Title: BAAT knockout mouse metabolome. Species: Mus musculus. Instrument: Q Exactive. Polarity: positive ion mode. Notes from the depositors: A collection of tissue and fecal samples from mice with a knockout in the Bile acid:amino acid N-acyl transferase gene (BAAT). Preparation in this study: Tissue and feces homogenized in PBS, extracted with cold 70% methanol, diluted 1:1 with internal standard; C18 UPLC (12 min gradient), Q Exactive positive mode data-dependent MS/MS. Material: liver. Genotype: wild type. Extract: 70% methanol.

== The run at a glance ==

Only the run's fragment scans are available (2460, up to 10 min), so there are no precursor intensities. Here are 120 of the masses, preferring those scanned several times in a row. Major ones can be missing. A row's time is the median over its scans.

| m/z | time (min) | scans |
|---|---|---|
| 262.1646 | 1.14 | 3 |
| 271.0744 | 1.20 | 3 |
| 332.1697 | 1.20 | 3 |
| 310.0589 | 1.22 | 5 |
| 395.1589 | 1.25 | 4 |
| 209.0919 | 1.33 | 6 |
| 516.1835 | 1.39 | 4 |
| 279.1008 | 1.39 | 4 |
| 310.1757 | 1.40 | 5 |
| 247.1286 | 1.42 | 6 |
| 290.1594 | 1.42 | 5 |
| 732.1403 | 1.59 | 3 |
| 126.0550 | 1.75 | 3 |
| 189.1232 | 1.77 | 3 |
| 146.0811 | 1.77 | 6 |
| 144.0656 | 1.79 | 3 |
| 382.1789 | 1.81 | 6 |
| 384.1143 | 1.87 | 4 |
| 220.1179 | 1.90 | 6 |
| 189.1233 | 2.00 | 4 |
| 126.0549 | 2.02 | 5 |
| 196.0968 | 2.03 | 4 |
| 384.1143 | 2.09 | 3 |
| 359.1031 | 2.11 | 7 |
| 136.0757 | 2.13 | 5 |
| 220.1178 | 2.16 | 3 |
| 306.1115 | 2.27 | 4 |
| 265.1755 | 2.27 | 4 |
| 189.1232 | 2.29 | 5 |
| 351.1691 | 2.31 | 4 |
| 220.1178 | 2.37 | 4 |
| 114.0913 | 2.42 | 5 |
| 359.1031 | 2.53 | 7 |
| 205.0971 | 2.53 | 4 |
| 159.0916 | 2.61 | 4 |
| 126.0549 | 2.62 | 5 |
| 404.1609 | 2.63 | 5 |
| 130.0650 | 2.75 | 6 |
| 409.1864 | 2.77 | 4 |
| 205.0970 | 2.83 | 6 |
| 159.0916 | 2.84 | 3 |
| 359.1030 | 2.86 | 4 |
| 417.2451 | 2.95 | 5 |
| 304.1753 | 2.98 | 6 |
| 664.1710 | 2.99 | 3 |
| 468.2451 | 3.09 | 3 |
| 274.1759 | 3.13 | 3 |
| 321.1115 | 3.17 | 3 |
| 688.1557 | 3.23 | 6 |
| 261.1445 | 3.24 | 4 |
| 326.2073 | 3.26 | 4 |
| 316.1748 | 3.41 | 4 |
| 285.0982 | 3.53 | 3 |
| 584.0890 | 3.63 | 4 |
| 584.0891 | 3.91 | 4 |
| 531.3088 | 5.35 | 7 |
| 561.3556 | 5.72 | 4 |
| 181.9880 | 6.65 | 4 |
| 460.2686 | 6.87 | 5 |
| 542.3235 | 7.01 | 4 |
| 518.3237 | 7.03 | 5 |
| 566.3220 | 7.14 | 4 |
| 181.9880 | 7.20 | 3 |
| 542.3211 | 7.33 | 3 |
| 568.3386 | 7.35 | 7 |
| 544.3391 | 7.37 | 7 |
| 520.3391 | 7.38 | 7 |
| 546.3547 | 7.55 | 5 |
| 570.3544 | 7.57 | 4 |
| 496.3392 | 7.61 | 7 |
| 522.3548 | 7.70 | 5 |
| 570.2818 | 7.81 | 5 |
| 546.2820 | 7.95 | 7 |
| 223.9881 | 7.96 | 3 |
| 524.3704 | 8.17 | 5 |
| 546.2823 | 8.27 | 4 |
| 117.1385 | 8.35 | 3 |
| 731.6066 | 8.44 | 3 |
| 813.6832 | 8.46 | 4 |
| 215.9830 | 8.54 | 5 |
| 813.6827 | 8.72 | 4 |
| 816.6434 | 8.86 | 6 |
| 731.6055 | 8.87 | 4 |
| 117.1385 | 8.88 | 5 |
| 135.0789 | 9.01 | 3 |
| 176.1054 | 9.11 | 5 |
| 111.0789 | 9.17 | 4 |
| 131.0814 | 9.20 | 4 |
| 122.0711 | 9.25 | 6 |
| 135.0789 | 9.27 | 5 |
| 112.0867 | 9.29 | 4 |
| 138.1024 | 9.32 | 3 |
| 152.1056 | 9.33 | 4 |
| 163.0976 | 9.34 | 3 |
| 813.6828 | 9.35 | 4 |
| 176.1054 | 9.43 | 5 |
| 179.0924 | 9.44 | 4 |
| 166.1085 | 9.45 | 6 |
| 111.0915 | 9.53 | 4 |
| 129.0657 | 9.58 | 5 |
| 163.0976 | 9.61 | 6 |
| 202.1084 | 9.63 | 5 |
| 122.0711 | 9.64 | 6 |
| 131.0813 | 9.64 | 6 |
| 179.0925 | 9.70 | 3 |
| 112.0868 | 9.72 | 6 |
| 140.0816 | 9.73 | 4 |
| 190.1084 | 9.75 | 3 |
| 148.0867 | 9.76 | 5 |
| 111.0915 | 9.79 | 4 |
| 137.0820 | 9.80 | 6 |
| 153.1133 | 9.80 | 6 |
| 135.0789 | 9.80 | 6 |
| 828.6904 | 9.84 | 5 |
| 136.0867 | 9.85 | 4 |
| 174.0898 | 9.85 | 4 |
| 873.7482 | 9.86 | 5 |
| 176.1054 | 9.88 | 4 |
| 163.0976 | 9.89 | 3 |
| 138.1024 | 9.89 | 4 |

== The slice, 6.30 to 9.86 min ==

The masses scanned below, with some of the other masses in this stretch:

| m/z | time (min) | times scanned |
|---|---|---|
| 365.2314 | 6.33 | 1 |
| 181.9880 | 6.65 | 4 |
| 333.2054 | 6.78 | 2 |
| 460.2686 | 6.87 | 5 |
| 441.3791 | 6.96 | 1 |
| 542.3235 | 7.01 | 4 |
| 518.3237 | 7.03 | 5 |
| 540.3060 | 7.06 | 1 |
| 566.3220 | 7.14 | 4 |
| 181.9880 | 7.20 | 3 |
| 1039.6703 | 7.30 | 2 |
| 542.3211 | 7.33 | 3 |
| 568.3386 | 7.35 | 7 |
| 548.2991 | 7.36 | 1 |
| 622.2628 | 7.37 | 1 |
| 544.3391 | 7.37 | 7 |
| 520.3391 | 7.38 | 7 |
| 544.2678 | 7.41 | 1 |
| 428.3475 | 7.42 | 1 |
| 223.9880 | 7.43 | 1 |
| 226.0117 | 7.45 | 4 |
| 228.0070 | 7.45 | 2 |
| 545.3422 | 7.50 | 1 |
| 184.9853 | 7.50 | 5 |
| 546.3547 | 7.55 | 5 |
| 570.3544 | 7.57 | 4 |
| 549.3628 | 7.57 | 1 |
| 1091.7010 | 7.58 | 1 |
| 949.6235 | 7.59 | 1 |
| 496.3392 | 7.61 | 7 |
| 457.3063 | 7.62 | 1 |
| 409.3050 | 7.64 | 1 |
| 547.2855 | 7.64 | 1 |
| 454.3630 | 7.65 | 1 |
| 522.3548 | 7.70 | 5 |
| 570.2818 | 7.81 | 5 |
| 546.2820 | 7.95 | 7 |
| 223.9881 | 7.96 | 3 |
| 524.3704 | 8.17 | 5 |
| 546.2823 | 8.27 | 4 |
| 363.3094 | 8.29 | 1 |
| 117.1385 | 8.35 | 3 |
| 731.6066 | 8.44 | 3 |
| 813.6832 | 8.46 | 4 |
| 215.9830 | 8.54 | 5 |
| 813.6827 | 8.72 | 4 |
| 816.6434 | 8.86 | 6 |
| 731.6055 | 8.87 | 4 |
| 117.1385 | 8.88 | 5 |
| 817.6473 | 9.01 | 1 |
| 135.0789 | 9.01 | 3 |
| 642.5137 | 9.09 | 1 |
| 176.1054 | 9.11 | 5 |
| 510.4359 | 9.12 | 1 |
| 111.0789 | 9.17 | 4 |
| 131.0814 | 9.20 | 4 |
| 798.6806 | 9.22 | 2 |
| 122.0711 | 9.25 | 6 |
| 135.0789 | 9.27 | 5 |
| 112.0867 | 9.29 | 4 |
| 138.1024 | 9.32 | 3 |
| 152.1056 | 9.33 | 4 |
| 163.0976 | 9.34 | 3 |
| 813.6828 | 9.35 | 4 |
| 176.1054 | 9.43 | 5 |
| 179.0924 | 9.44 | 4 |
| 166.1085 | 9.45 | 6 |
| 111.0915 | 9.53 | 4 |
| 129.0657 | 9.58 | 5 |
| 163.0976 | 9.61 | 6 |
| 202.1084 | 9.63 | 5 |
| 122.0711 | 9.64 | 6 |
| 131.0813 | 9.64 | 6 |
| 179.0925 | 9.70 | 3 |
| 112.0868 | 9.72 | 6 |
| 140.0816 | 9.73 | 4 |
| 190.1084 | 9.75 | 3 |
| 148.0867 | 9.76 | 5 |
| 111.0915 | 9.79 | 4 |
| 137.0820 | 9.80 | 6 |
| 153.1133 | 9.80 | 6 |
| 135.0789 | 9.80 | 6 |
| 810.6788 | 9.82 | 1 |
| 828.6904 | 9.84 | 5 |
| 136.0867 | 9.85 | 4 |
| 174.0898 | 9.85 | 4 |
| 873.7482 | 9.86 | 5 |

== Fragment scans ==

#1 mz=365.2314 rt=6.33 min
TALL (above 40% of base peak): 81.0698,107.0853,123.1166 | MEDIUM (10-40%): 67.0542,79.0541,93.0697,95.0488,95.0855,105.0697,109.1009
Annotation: Composition C21H33O5+; not identified further. Confidence 0.99.
Peak formulas, by exact mass: m/z 123.1166 C9H15+; m/z 109.1009 C8H13+; m/z 107.0853 C8H11+; m/z 105.0697 C8H9+; m/z 95.0855 C7H11+; m/z 95.0488 C6H7O+; m/z 93.0697 C7H9+; m/z 81.0698 C6H9+; m/z 79.0541 C6H7+; m/z 67.0542 C5H7+

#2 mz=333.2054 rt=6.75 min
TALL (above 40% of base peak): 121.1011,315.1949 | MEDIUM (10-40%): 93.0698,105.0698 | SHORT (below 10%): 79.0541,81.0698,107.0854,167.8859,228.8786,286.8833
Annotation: Composition C20H29O4+; not identified further. Confidence 0.99.
Peak formulas, by exact mass: m/z 315.1949 C20H27O3+ (loss of H2O); m/z 121.1011 C9H13+; m/z 107.0854 C8H11+; m/z 105.0698 C8H9+; m/z 93.0698 C7H9+; m/z 81.0698 C6H9+; m/z 79.0541 C6H7+

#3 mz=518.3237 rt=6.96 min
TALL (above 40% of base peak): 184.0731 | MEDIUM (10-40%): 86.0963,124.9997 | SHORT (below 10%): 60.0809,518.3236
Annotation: [M+H]+ of LPC 18:3, C26H48NO7P (rule-based lipid annotation). The chain is known only by its carbons and double bonds.
Peak formulas, by exact mass: m/z 518.3236 precursor; m/z 184.0731 C5H15NO4P+; m/z 124.9997 C2H6O4P+; m/z 86.0963 C5H12N+; m/z 60.0809 C3H10N+

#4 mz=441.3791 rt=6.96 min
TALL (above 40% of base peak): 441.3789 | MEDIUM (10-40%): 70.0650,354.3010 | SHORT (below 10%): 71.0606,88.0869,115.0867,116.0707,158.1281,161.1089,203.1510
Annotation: Likely formula C24H48N4O3 ([M+H]+, ion C24H49N4O3+). Confidence 0.96. Class: Carboxylic acids and derivatives.
Peak formulas, by exact mass: m/z 441.3789 precursor; m/z 354.3010 C21H40NO3+ (loss of C3H9N3); m/z 158.1281 C7H16N3O+; m/z 116.0707 C5H10NO2+; m/z 115.0867 C5H11N2O+; m/z 88.0869 C3H10N3+; m/z 71.0606 C3H7N2+; m/z 70.0650 C4H8N+
Ranked candidates for C24H48N4O3 [M+H]+: CCCCCCCCCCCCCCCC(=O)NC(CCCN=C(N)N(C)C)C(=O)O (in silico): 0.17; something else: 0.83

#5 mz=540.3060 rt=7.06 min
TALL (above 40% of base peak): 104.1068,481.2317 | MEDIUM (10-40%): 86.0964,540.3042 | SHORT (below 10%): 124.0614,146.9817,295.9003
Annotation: Appears at about the same time as scan 3, and the two masses fit one molecule, C26H48NO7P, as [M+H]+ there and [M+Na]+ here. So this ion is probably C26H48NNaO7P+.
Peak formulas, by exact mass: m/z 540.3042 precursor; m/z 481.2317 C23H39NaO7P+ (loss of C3H9N); m/z 146.9817 C2H5NaO4P+; m/z 104.1068 C5H14NO+; m/z 86.0964 C5H12N+

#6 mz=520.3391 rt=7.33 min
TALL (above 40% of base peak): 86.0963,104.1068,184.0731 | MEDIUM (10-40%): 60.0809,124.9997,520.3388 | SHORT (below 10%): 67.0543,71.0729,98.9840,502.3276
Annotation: Fragments are those of a lysophosphatidylcholine. Mass fits LPC 18:2, C26H50NO7P, as [M+H]+.
Peak formulas, by exact mass: m/z 520.3388 precursor; m/z 502.3276 C26H49NO6P+ (loss of H2O); m/z 184.0731 C5H15NO4P+; m/z 124.9997 C2H6O4P+; m/z 104.1068 C5H14NO+; m/z 86.0963 C5H12N+; m/z 60.0809 C3H10N+

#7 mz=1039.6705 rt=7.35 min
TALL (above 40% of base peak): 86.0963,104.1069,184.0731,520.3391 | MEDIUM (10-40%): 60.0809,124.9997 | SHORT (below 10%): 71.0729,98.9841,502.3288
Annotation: Elutes with scan 6, and the two masses fit one molecule, C26H50NO7P, as [M+H]+ there and [2M+H]+ here. That would make the ion C52H101N2O14P2+.
Peak formulas, by exact mass: m/z 184.0731 C5H15NO4P+; m/z 124.9997 C2H6O4P+; m/z 104.1069 C5H14NO+; m/z 86.0963 C5H12N+; m/z 60.0809 C3H10N+

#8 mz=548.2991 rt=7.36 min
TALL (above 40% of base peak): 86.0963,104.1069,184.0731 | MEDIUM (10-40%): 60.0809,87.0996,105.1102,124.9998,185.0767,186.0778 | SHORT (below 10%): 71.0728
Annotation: Small ions: 104.1069 C5H14NO+, 86.0963 C5H12N+, 60.0809 C3H10N+. Often a marker: 104.1069 (choline); isomers are possible.

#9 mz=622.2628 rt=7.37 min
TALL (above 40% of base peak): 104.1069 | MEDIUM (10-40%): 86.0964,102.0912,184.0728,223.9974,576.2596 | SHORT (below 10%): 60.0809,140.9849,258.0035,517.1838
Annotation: Small ions: 104.1069 C5H14NO+, 102.0912 C5H12NO+, 86.0964 C5H12N+, 60.0809 C3H10N+. Often a marker: 104.1069 (choline); isomers are possible.

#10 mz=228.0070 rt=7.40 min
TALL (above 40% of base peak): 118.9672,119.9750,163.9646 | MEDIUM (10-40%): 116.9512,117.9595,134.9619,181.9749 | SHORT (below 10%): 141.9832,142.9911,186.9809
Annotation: Reads as inorganic or metal-containing ion. Confidence 0.80.

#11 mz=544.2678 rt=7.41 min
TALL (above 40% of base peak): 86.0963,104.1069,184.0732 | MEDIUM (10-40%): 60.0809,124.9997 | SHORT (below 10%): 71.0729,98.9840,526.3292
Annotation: Small ions: 104.1069 C5H14NO+, 86.0963 C5H12N+, 60.0809 C3H10N+. Often a marker: 104.1069 (choline); isomers are possible. Tentative formulas, best first: C26H43NO9P+ 0.12.

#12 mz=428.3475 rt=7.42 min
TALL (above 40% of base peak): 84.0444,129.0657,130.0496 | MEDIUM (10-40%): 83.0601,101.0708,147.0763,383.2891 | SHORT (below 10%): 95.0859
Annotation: Tentatively the lipid FA 18:1 amide of glutamine (C23H42N2O4, [M+NH4]+). Confidence 0.57.
Peak formulas, by exact mass: m/z 383.2891 C21H39N2O4+ (loss of C2H7N); m/z 147.0763 C5H11N2O3+; m/z 130.0496 C5H8NO3+; m/z 129.0657 C5H9N2O2+; m/z 101.0708 C4H9N2O+; m/z 95.0859 C7H11+; m/z 84.0444 C4H6NO+; m/z 83.0601 C4H7N2+

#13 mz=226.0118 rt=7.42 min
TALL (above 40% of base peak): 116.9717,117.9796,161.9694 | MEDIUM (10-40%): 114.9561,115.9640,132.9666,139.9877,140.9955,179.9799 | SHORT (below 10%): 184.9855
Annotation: Reads as inorganic or metal-containing ion. Confidence 0.80.

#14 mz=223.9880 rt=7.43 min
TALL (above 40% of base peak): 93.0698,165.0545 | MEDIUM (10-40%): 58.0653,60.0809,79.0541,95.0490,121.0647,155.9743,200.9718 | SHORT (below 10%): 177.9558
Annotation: Reads as inorganic or metal-containing ion. This scan alone may not settle the call. Confidence 0.78.

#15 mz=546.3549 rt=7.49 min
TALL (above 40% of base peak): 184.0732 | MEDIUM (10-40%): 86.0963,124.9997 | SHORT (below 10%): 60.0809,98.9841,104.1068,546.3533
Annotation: LPC 20:3, C28H52NO7P, [M+H]+; lysophosphatidylcholine by its class-specific fragments. The chain is known only by its carbons and double bonds.
Peak formulas, by exact mass: m/z 546.3533 precursor; m/z 184.0732 C5H15NO4P+; m/z 124.9997 C2H6O4P+; m/z 104.1068 C5H14NO+; m/z 86.0963 C5H12N+; m/z 60.0809 C3H10N+

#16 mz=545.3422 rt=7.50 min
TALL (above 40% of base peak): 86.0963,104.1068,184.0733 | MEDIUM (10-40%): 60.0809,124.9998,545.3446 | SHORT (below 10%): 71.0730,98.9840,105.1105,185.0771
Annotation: Ion formula probably C26H52NNaO7P+. The selected precursor is its M+1 isotope peak. Confidence 0.75.

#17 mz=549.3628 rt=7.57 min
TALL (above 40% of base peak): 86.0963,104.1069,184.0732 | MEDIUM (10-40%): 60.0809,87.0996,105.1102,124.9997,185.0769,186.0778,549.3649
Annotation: Small ions: 104.1069 C5H14NO+, 86.0963 C5H12N+, 60.0809 C3H10N+. Often a marker: 104.1069 (choline); isomers are possible.

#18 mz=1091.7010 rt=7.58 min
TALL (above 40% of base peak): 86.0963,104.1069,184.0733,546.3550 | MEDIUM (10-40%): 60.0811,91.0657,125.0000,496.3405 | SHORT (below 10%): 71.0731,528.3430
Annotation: Elutes with scan 15, and the two masses fit one molecule, C28H52NO7P, as [M+H]+ there and [2M+H]+ here. Tentatively the lipid LPC 20:3 (C28H52NO7P, [2M+H]+). This ion alone may not settle the call. Confidence 0.66.
Peak formulas, by exact mass: m/z 184.0733 C5H15NO4P+; m/z 125.0000 C2H6O4P+; m/z 104.1069 C5H14NO+; m/z 86.0963 C5H12N+; m/z 60.0811 C3H10N+

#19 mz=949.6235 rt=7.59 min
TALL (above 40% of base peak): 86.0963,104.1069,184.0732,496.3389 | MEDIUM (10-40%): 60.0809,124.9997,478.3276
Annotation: Small ions: 104.1069 C5H14NO+, 86.0963 C5H12N+, 60.0809 C3H10N+. Often a marker: 104.1069 (choline); isomers are possible.

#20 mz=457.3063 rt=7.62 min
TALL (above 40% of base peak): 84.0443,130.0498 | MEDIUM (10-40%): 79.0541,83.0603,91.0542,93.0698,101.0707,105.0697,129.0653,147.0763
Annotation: Likely formula C27H40N2O4 ([M+H]+, ion C27H41N2O4+). Confidence 0.93. Class: Carboxylic acids and derivatives.
Peak formulas, by exact mass: m/z 147.0763 C5H11N2O3+; m/z 130.0498 C5H8NO3+; m/z 129.0653 C5H9N2O2+; m/z 105.0697 C8H9+; m/z 101.0707 C4H9N2O+; m/z 93.0698 C7H9+; m/z 91.0542 C7H7+; m/z 84.0443 C4H6NO+; m/z 83.0603 C4H7N2+; m/z 79.0541 C6H7+

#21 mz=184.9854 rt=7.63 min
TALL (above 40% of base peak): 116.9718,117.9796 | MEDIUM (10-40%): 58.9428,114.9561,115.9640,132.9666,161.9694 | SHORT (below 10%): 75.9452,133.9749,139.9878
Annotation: Reads as inorganic or metal-containing ion. Confidence 0.80.

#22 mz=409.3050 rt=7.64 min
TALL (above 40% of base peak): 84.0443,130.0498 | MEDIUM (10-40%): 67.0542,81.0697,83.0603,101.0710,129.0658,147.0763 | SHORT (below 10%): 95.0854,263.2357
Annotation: Composition C23H41N2O4+; not identified further. Confidence 1.00. Class: Carboxylic acids and derivatives.
Peak formulas, by exact mass: m/z 263.2357 C18H31O+ (loss of C5H10N2O3); m/z 147.0763 C5H11N2O3+; m/z 130.0498 C5H8NO3+; m/z 129.0658 C5H9N2O2+; m/z 101.0710 C4H9N2O+; m/z 95.0854 C7H11+; m/z 84.0443 C4H6NO+; m/z 83.0603 C4H7N2+; m/z 81.0697 C6H9+; m/z 67.0542 C5H7+

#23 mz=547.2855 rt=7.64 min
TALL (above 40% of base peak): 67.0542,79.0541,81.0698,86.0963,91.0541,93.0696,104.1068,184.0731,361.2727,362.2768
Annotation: Tentatively the lipid LPS 20:4 (C26H44NO9P, [M+H]+). The selected precursor is its M+1 isotope peak. Confidence 0.61.

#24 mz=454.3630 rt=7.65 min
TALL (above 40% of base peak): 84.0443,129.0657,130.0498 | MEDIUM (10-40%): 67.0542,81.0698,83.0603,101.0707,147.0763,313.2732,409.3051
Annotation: Likely formula C25H44N2O4 ([M+NH4]+, ion C25H48N3O4+). Confidence 0.90. Class: Carboxylic acids and derivatives.
Peak formulas, by exact mass: m/z 409.3051 C23H41N2O4+ (loss of C2H7N); m/z 313.2732 C19H37O3+ (loss of C6H11N3O); m/z 147.0763 C5H11N2O3+; m/z 130.0498 C5H8NO3+; m/z 129.0657 C5H9N2O2+; m/z 101.0707 C4H9N2O+; m/z 84.0443 C4H6NO+; m/z 83.0603 C4H7N2+; m/z 81.0698 C6H9+; m/z 67.0542 C5H7+

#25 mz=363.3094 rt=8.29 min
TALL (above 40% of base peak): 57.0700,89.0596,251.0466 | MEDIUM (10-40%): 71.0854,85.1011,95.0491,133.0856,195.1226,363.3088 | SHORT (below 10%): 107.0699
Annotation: [M+H]+ of C20H42O5; probably 3,6,9,12-Tetraoxatetracosan-1-ol, CCCCCCCCCCCCOCCOCCOCCOCCO or a near isomer. Confidence 0.85. Class: Organooxygen compounds.
Peak formulas, by exact mass: m/z 363.3088 precursor; m/z 195.1226 C8H19O5+ (loss of C12H24); m/z 107.0699 C4H11O3+; m/z 95.0491 C6H7O+; m/z 85.1011 C6H13+; m/z 71.0854 C5H11+; m/z 57.0700 C4H9+

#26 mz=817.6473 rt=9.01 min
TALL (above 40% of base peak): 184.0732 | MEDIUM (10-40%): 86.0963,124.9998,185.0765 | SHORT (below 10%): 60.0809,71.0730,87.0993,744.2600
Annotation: Probably PC 38:1, C46H90NO8P, as [M+H]+. The selected precursor is its M+1 isotope peak. Confidence 0.87.

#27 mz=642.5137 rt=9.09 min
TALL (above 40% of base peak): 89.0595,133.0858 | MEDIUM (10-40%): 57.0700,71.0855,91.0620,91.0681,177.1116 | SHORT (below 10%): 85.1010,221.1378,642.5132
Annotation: Likely formula C33H68O10 ([M+NH4]+, ion C33H72NO10+). Confidence 0.94. Class: Organooxygen compounds.
Peak formulas, by exact mass: m/z 642.5132 precursor; m/z 221.1378 C10H21O5+; m/z 177.1116 C8H17O4+; m/z 133.0858 C6H13O3+; m/z 89.0595 C4H9O2+; m/z 85.1010 C6H13+; m/z 71.0855 C5H11+; m/z 57.0700 C4H9+

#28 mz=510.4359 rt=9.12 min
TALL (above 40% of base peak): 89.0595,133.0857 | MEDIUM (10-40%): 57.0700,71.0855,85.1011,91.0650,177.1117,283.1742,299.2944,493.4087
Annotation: Likely formula C27H56O7 ([M+NH4]+, ion C27H60NO7+). Confidence 0.95. Class: Organooxygen compounds.
Peak formulas, by exact mass: m/z 493.4087 C27H57O7+ (loss of NH3); m/z 283.1742 C12H27O7+; m/z 85.1011 C6H13+; m/z 71.0855 C5H11+; m/z 57.0700 C4H9+
Ranked candidates for C27H56O7 [M+NH4]+: CCCCCCCCCCCCCCCOCCOCCOCCOCCOCCOCCO: 0.50; something else: 0.50

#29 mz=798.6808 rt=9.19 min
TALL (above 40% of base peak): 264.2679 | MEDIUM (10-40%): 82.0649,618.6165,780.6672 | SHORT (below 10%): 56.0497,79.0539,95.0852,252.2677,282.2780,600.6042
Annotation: HexCer 18:1;O2/23:0, C47H91NO8, [M+H]+; hexosylceramide by its class-specific fragments. Double-bond positions are not determined.
Peak formulas, by exact mass: m/z 780.6672 C47H90NO7+ (loss of H2O); m/z 618.6165 C41H80NO2+ (loss of C6H12O6); m/z 282.2780 C18H36NO+; m/z 264.2679 C18H34N+; m/z 252.2677 C17H34N+; m/z 82.0649 C5H8N+; m/z 56.0497 C3H6N+

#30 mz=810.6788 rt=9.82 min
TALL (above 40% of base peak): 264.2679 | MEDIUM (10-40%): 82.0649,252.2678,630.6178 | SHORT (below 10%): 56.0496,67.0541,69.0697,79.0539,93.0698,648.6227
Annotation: Level 3: HexCer 18:1;O2/24:1 | C48H91NO8 | [M+H]+.
Peak formulas, by exact mass: m/z 630.6178 C42H80NO2+ (loss of C6H12O6); m/z 264.2679 C18H34N+; m/z 252.2678 C17H34N+; m/z 93.0698 C7H9+; m/z 82.0649 C5H8N+; m/z 79.0539 C6H7+; m/z 69.0697 C5H9+; m/z 67.0541 C5H7+; m/z 56.0496 C3H6N+

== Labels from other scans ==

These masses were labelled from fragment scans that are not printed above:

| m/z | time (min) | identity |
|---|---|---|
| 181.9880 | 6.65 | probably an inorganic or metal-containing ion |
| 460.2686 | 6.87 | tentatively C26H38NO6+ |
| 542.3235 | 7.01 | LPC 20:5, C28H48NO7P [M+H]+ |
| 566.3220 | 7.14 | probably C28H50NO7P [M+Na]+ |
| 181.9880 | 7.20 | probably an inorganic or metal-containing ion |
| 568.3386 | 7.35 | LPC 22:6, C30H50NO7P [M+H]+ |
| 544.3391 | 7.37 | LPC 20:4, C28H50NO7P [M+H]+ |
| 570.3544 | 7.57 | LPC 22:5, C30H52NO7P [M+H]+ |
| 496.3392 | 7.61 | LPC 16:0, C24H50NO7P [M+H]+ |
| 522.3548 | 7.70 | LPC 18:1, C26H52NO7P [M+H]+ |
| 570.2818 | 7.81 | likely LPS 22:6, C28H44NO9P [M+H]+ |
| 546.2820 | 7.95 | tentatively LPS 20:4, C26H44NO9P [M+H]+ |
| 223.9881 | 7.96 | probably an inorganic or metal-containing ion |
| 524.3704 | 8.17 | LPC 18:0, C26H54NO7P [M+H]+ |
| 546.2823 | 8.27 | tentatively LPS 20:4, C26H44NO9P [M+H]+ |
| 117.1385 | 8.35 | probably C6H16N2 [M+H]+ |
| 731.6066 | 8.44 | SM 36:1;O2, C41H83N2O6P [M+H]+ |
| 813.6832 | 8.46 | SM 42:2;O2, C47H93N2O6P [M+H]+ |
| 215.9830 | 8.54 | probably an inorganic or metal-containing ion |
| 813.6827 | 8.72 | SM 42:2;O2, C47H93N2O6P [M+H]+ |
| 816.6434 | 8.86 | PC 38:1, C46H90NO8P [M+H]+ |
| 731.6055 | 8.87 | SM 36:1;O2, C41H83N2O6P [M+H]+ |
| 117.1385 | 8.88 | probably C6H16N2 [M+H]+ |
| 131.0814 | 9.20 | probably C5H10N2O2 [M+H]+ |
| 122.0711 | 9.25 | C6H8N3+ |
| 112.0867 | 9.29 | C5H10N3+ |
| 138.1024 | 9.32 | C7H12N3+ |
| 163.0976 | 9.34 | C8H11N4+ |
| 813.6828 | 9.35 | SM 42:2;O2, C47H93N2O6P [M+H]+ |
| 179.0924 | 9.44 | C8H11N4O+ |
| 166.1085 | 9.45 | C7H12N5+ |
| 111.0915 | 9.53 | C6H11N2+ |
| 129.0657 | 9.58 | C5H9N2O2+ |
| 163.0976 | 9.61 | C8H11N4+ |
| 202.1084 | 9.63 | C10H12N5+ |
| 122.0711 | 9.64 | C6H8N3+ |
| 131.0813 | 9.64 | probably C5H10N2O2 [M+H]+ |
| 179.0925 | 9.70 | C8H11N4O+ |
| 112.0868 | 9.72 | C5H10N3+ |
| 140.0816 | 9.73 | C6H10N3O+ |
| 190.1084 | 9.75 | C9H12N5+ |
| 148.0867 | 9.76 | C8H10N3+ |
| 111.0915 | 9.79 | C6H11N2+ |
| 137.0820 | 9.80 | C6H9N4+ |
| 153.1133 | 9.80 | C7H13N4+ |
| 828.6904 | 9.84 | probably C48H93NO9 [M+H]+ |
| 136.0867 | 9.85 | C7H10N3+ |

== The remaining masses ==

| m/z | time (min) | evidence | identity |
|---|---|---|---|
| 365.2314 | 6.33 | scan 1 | C21H33O5+ |
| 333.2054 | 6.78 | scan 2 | C20H29O4+ |
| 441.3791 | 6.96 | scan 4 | probably C24H48N4O3 [M+H]+ |
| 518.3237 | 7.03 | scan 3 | LPC 18:3, C26H48NO7P [M+H]+ |
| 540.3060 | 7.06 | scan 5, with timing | probably [M+Na]+ of the molecule that gives 518.3237 (LPC 18:3) |
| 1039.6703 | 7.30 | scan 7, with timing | probably [2M+H]+ of the molecule that gives 520.3391 (LPC 18:2) |
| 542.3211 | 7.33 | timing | probably [M+Na]+ of the molecule that gives 520.3391 (LPC 18:2) |
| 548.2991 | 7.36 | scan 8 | unlabelled |
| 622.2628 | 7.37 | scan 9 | unlabelled |
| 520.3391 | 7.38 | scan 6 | LPC 18:2, C26H50NO7P [M+H]+ |
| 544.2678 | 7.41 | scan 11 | unlabelled |
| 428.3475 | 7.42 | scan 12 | tentatively FA 18:1 amide of glutamine, C23H42N2O4 [M+NH4]+ |
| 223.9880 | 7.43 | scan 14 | probably an inorganic or metal-containing ion |
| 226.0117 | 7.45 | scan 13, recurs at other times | probably an inorganic or metal-containing ion (perhaps background, or a peak's tail) |
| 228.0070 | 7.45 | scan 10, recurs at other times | probably an inorganic or metal-containing ion (perhaps background, or a peak's tail) |
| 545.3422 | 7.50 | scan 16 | perhaps an isotope peak of C26H52NNaO7P+ |
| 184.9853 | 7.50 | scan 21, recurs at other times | probably an inorganic or metal-containing ion (perhaps background, or a peak's tail) |
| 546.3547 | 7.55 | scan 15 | LPC 20:3, C28H52NO7P [M+H]+ |
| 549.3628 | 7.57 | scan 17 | unlabelled |
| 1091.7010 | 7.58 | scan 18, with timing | probably [2M+H]+ of the molecule that gives 546.3547 (LPC 20:3) |
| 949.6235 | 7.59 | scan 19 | unlabelled |
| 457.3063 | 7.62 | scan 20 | probably C27H40N2O4 [M+H]+ |
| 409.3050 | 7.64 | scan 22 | C23H41N2O4+ |
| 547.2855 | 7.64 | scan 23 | perhaps an isotope peak of C26H45NO9P+ |
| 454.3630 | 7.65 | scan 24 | probably C25H44N2O4 [M+NH4]+ |
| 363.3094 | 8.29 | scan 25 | likely 3,6,9,12-Tetraoxatetracosan-1-ol or an isomer, C20H42O5 [M+H]+, usually a lab contaminant |
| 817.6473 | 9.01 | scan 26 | perhaps an isotope peak of C46H91NO8P+ |
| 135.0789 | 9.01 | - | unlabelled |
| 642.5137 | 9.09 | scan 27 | probably C33H68O10 [M+NH4]+, in a PEG-type series, so probably a contaminant |
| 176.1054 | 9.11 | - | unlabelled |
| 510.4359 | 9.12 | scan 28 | probably C27H56O7 [M+NH4]+, in a PEG-type series, so probably a contaminant |
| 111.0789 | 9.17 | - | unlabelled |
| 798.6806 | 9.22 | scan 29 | HexCer 18:1;O2/23:0, C47H91NO8 [M+H]+ |
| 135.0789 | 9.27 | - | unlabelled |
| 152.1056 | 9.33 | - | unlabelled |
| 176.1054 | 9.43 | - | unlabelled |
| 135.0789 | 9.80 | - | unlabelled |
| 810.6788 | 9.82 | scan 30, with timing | HexCer 18:1;O2/24:1, C48H91NO8 [M+H]+, though it may just be [M+H-H2O]+ of the molecule that gives 828.6904 (C48H93NO9) |
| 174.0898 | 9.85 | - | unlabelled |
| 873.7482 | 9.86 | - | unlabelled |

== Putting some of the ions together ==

- At 7.03 min, 2 masses probably come from one molecule, LPC 18:3 (C26H48NO7P): 518.3237 [M+H]+ and 540.3060 [M+Na]+.
- At 7.38 min, 3 masses probably come from one molecule, LPC 18:2 (C26H50NO7P): 520.3391 [M+H]+, 542.3211 [M+Na]+ and 1039.6703 [2M+H]+.
- At 7.55 min, 2 masses probably come from one molecule, LPC 20:3 (C28H52NO7P): 546.3547 [M+H]+ and 1091.7010 [2M+H]+.